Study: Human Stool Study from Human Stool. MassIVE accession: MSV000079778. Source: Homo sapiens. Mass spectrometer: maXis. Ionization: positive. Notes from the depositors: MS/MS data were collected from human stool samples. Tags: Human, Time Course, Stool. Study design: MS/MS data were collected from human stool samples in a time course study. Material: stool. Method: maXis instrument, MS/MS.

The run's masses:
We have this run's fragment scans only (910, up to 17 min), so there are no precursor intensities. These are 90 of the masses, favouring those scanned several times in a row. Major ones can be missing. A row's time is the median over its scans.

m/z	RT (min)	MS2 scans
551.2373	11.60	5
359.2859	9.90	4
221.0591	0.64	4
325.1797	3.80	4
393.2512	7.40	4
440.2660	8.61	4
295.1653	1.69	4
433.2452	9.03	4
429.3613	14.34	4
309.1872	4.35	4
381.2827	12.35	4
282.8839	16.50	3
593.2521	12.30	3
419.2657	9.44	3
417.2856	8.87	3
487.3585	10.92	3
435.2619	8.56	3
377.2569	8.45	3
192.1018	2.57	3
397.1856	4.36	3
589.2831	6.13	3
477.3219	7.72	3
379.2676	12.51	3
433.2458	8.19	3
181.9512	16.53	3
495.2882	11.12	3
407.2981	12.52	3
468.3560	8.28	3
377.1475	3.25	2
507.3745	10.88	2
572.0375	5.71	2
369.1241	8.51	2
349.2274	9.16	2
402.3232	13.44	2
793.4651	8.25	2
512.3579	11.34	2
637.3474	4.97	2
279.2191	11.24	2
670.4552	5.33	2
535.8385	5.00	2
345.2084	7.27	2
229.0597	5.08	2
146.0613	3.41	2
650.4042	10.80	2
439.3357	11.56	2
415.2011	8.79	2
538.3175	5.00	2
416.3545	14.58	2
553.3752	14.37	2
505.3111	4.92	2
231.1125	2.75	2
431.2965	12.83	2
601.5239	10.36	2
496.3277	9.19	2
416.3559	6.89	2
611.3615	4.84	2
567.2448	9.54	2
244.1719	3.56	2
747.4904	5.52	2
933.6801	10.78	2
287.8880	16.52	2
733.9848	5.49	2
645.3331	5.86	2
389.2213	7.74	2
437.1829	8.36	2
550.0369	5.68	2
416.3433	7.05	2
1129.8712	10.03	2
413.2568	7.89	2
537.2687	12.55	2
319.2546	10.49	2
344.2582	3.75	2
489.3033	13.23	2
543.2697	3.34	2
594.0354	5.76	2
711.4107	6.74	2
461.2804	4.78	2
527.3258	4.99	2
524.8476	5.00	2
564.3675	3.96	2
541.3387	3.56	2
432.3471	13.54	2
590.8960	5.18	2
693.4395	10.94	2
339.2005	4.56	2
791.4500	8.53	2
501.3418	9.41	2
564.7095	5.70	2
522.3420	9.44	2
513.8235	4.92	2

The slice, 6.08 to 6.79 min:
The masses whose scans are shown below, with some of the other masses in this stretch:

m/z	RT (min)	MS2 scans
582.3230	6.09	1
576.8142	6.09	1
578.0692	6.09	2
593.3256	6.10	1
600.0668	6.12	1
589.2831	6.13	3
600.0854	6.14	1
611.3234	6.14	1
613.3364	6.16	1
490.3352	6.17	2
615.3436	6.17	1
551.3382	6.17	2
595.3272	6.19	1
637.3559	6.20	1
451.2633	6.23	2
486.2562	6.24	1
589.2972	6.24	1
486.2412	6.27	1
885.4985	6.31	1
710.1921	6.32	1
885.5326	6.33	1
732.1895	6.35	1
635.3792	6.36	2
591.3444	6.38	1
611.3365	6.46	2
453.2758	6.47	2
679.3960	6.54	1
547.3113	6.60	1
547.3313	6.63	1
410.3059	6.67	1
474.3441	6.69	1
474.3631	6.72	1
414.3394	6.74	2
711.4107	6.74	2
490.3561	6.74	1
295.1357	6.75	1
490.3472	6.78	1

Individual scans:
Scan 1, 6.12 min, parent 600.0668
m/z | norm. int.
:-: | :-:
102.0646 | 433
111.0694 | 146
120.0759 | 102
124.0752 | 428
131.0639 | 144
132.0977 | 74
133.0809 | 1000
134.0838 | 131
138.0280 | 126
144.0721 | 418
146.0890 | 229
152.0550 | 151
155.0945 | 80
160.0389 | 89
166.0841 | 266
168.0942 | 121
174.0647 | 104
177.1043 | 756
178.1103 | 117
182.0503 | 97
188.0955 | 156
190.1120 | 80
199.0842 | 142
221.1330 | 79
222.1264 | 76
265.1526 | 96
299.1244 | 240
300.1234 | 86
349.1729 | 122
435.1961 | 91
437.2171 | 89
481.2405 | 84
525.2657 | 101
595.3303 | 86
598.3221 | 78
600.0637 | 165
Fragments with one fitting formula: 138.0280 C5H4N3O2+, 102.0646 C3H8N3O+. Formula: undetermined. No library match.

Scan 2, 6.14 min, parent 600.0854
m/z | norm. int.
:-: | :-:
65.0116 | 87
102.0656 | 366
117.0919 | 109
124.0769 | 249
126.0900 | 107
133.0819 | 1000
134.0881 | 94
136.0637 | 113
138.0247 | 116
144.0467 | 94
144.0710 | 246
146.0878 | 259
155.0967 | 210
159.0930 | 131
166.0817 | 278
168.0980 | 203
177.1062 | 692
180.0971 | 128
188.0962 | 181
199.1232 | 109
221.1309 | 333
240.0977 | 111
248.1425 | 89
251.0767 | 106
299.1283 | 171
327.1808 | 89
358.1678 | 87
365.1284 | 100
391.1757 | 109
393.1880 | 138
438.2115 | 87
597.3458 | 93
Formula candidates: C31H17F3N3O5S+, score 0.16. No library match.

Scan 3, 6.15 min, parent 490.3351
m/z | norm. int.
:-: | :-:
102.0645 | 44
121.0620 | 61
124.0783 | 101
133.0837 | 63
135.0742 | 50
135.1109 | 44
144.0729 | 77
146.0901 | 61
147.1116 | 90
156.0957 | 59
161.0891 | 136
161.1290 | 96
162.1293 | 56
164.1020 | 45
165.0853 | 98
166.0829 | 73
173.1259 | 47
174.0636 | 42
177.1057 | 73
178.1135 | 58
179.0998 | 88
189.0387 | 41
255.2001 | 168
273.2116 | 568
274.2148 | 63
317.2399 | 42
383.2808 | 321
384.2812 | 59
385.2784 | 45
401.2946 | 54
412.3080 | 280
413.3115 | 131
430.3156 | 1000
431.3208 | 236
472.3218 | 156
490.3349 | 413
Mass differences fit H2O to 472.3218, C2H4O2 to 430.3156. Fragments with one fitting formula: 147.1116 C6H15N2O2+. Formula: undetermined. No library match.

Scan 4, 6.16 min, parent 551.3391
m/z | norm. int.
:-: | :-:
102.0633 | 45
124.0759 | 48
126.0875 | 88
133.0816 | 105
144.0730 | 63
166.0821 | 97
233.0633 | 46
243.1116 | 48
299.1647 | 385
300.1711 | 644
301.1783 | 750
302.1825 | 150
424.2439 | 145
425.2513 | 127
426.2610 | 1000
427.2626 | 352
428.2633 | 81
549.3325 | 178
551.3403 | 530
Formula: undetermined. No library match.

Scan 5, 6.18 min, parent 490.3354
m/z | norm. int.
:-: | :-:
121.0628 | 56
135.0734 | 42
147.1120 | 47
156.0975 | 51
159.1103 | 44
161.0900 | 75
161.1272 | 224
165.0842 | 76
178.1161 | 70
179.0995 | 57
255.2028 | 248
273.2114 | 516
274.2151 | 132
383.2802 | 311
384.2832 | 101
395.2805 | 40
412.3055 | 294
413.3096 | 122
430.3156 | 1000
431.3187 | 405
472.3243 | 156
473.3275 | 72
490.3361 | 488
Mass differences fit H2O to 472.3243, C2H4O2 to 430.3156. Formula: undetermined. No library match.

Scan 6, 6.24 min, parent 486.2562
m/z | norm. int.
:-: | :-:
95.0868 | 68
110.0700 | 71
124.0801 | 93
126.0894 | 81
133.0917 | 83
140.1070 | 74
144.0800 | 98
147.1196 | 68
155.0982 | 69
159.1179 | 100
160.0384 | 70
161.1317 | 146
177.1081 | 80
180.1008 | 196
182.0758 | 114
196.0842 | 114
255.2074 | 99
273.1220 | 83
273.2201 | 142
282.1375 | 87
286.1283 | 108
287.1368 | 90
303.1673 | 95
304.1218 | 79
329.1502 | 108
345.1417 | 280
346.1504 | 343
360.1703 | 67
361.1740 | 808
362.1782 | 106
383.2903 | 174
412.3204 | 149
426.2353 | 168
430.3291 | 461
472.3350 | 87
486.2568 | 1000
Best ion formula, uncertain: C26H36N3O6+. A better scan would help confirm this. (p = 0.73).
Peak assignments:
95.0868 = C7H11+
110.0700 = C5H8N3+
140.1070 = C8H14NO+
144.0800 = C10H10N+
159.1179 = C12H15+
160.0384 = C9H6NO2+
161.1317 = C12H17+
180.1008 = C10H14NO2+
182.0758 = C4H12N3O5+
255.2074 = C14H27N2O2+
273.1220 = C15H17N2O3+
286.1283 = C13H20NO6+
345.1417 = C18H21N2O5+ (loss of C8H15NO)
361.1740 = C19H25N2O5+ (loss of C7H11NO)
426.2353 = C24H32N3O4+ (loss of C2H4O2)
486.2568 = C26H36N3O6+ precursor

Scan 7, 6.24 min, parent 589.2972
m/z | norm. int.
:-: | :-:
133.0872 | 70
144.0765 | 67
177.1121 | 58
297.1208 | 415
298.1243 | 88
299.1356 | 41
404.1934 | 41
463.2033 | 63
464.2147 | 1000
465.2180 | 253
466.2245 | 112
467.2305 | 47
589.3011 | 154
C33H41N4O6+; most likely C33H40N4O6 as [M+H]+. No structure assigned. (p = 0.79). Class: Tetrapyrroles and derivatives.
Ranked candidates for C33H40N4O6 [M+H]+:
CCC1=C(C)C(C=c2[nH]c(=Cc3[nH]c(CC4NC(=O)C(C)=C4CC)c(C)c3CCC(=O)O)c(CCC(=O)O)c2C)=NC1=O, p=47%
something else, p=53%
Peak assignments:
144.0765 = C5H10N3O2+
463.2033 = C30H27N2O3+
464.2147 = C26H30N3O5+ (loss of C7H11NO)
466.2245 = C27H32NO6+ (loss of C6H9N3)
589.3011 = C33H41N4O6+ precursor

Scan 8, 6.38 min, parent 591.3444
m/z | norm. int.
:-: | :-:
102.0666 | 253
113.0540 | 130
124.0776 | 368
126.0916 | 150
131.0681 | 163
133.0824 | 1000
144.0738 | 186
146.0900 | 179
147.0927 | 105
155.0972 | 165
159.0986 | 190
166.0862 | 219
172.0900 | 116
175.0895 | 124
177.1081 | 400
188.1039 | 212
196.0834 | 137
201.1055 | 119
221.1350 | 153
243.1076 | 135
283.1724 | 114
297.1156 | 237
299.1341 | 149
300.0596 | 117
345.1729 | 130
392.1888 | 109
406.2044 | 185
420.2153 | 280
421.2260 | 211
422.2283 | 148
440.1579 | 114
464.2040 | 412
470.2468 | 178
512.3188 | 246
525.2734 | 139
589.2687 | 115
Fragments with one fitting formula: 124.0776 C7H10NO+. Formula: undetermined. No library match.

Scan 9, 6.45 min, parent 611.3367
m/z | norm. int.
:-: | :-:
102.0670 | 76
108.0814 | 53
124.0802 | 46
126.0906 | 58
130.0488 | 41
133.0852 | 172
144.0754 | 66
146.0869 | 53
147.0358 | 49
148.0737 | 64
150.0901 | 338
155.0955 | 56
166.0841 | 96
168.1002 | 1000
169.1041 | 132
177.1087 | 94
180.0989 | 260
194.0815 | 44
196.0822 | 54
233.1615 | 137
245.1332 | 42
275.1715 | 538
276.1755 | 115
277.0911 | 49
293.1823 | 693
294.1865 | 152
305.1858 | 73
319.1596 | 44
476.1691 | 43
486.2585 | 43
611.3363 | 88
C33H47N4O7+; most likely C33H46N4O7 as [M+H]+. No structure assigned. (p = 0.82). Class: Tetrapyrroles and derivatives.
Peak assignments:
102.0670 = C3H8N3O+
108.0814 = C7H10N+
126.0906 = C7H12NO+
144.0754 = C5H10N3O2+
180.0989 = C5H14N3O4+
194.0815 = C10H12NO3+
196.0822 = C6H14NO6+
233.1615 = C9H21N4O3+
245.1332 = C19H17+
275.1715 = C11H23N4O4+
277.0911 = C12H13N4O4+
293.1823 = C11H25N4O5+
305.1858 = C17H25N2O3+
319.1596 = C12H23N4O6+

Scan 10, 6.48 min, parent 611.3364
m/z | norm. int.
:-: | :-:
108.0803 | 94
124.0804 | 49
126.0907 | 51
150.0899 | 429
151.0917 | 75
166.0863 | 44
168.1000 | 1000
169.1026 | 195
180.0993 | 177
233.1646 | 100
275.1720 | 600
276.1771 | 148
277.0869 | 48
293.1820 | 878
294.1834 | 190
C33H47N4O7+; most likely C33H46N4O7 as [M+H]+. No structure assigned. (p = 0.83). Class: Tetrapyrroles and derivatives.
Peak assignments:
108.0803 = C7H10N+
126.0907 = C7H12NO+
166.0863 = C9H12NO2+
233.1646 = C14H21N2O+
275.1720 = C11H23N4O4+
277.0869 = C18H13O3+
293.1820 = C11H25N4O5+

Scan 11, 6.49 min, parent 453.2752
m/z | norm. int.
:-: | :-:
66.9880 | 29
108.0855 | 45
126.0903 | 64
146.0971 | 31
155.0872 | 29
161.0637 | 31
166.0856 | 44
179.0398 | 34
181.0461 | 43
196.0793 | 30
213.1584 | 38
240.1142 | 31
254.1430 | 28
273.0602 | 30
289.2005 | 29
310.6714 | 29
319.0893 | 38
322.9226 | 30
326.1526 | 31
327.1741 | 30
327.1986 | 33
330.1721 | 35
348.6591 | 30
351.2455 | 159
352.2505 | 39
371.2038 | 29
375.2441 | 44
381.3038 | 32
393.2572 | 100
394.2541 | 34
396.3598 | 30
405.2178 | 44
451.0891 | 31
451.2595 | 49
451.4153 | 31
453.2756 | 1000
Mass differences fit C2H4O2 to 393.2572. Formula: undetermined. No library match.

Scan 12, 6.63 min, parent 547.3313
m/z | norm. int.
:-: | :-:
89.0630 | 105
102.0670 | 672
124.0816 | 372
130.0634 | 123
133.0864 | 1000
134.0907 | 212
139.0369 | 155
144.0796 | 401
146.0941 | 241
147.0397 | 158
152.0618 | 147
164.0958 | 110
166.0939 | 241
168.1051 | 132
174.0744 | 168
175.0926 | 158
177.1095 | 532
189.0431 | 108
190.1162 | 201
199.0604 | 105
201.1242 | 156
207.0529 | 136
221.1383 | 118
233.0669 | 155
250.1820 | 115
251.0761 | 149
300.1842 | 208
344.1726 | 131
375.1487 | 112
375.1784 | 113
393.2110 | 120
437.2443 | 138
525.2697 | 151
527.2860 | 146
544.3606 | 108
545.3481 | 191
Best ion formula, uncertain: C24H51O13+. A better scan would help confirm this. Much of the strong signal is not assigned to this ion.

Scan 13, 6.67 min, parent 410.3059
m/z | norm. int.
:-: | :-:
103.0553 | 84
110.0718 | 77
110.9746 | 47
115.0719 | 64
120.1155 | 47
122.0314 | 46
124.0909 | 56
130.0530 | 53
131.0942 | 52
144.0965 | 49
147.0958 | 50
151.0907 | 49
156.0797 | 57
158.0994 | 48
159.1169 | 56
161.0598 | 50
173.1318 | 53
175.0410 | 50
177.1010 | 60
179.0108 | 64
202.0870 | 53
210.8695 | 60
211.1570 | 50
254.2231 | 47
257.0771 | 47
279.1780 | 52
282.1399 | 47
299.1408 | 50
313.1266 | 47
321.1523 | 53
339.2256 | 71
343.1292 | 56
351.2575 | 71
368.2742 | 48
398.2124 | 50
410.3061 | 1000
Best ion formula, uncertain: C27H40NO2+. A better scan would help confirm this.

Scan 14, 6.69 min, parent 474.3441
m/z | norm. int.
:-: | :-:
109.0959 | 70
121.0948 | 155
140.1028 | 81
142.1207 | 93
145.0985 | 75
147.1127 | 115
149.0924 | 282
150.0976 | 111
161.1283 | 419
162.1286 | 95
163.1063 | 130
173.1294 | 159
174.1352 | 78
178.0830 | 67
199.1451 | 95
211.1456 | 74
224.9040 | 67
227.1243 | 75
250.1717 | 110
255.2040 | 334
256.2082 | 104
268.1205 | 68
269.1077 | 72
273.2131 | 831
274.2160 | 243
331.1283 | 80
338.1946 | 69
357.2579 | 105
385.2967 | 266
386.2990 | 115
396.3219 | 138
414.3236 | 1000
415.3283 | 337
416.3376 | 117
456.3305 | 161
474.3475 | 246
Mass differences fit H2O to 456.3305, C2H4O2 to 414.3236. Fragments with one fitting formula: 163.1063 C6H15N2O3+. Formula candidates: C26H44N5O3+, score 0.22. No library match.

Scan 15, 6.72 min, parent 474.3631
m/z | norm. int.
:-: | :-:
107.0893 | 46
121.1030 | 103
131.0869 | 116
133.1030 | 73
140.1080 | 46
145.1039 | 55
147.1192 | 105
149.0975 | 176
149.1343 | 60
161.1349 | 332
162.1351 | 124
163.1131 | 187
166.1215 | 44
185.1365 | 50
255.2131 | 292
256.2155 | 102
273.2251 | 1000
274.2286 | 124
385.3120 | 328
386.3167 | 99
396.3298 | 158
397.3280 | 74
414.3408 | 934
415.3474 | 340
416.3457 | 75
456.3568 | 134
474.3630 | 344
The ion is C29H48NO4+. (p = 0.99). Class: Steroids and steroid derivatives.
Peak assignments:
121.1030 = C9H13+
131.0869 = C10H11+
133.1030 = C10H13+
140.1080 = C8H14NO+
149.0975 = C10H13O+
149.1343 = C11H17+
163.1131 = C11H15O+
166.1215 = C10H16NO+
255.2131 = C19H27+
385.3120 = C26H41O2+ (loss of C3H7NO2)
396.3298 = C27H42NO+ (loss of C2H6O3)
397.3280 = C24H45O4+ (loss of C5H3N)
414.3408 = C27H44NO2+ (loss of C2H4O2)
474.3630 = C29H48NO4+ precursor

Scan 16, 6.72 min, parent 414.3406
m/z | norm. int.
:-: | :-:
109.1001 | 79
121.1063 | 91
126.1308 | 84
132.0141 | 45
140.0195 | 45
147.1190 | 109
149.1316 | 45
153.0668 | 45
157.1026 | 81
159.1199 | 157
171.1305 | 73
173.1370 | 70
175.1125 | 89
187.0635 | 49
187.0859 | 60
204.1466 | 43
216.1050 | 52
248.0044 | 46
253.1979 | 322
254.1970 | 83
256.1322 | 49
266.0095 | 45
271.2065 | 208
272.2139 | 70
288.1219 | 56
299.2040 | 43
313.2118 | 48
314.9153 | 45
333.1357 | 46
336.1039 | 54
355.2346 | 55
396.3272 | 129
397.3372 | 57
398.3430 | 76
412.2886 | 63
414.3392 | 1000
Best ion formula, uncertain: C27H44NO2+. A better scan would help confirm this.

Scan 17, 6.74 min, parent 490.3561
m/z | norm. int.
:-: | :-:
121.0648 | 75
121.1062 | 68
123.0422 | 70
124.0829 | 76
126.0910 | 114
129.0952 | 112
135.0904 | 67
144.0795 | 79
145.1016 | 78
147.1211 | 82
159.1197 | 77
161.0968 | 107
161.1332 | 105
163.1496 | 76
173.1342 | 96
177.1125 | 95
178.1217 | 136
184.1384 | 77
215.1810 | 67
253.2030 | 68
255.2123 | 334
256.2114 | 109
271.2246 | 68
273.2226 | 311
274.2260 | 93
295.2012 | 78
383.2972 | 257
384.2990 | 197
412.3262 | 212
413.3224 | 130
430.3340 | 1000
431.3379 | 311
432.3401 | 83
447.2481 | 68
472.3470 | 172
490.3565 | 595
Best ion formula, uncertain: C29H48NO5+. A better scan would help confirm this. (p = 0.90).
Peak assignments:
121.0648 = C8H9O+
123.0422 = C7H7O2+
126.0910 = C7H12NO+
144.0795 = C10H10N+
145.1016 = C11H13+
161.0968 = C11H13O+
161.1332 = C12H17+
163.1496 = C12H19+
173.1342 = C13H17+
178.1217 = C11H16NO+
215.1810 = C16H23+
255.2123 = C19H27+
271.2246 = C16H31O3+
273.2226 = C19H29O+
383.2972 = C26H39O2+ (loss of C3H9NO3)
413.3224 = C24H45O5+ (loss of C5H3N)
430.3340 = C27H44NO3+ (loss of C2H4O2)
472.3470 = C29H46NO4+ (loss of H2O)
490.3565 = C29H48NO5+ precursor

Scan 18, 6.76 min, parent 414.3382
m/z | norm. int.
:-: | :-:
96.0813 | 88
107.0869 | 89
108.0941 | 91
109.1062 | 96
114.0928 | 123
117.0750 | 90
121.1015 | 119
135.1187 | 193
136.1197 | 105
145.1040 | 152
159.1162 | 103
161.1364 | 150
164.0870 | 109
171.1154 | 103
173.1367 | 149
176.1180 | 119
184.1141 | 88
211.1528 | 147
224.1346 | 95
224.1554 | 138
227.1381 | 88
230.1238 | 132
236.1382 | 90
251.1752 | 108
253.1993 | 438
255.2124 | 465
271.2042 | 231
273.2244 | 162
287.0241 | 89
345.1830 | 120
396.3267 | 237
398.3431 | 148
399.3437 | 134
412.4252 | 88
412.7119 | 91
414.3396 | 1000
Best ion formula, uncertain: C27H44NO2+. Possibly formed in the source.

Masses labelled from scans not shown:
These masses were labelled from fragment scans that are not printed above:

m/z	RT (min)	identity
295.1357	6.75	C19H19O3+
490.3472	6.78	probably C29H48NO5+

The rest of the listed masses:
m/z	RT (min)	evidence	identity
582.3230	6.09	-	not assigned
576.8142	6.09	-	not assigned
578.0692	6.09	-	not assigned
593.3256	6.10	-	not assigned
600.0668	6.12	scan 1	not assigned
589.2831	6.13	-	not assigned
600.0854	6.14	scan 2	not assigned
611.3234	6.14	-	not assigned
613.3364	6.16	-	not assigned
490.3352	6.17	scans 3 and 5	not assigned
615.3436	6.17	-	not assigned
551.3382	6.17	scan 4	not assigned
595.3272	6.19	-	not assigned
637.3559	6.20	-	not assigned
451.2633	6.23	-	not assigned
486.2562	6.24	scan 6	tentatively C26H36N3O6+
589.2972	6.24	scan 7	probably C33H40N4O6 [M+H]+
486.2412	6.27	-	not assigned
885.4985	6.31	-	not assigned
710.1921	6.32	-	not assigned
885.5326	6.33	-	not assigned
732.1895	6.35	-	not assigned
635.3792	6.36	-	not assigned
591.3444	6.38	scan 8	not assigned
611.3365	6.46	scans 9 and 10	probably C33H46N4O7 [M+H]+
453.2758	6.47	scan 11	not assigned
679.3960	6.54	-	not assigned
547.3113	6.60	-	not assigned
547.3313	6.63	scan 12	tentatively C24H51O13+ (the spectrum may be mixed)
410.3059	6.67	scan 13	tentatively C27H40NO2+
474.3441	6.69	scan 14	not assigned
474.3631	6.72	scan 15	C29H48NO4+
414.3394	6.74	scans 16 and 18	tentatively C27H44NO2+
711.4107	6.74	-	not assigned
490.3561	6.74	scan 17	tentatively C29H48NO5+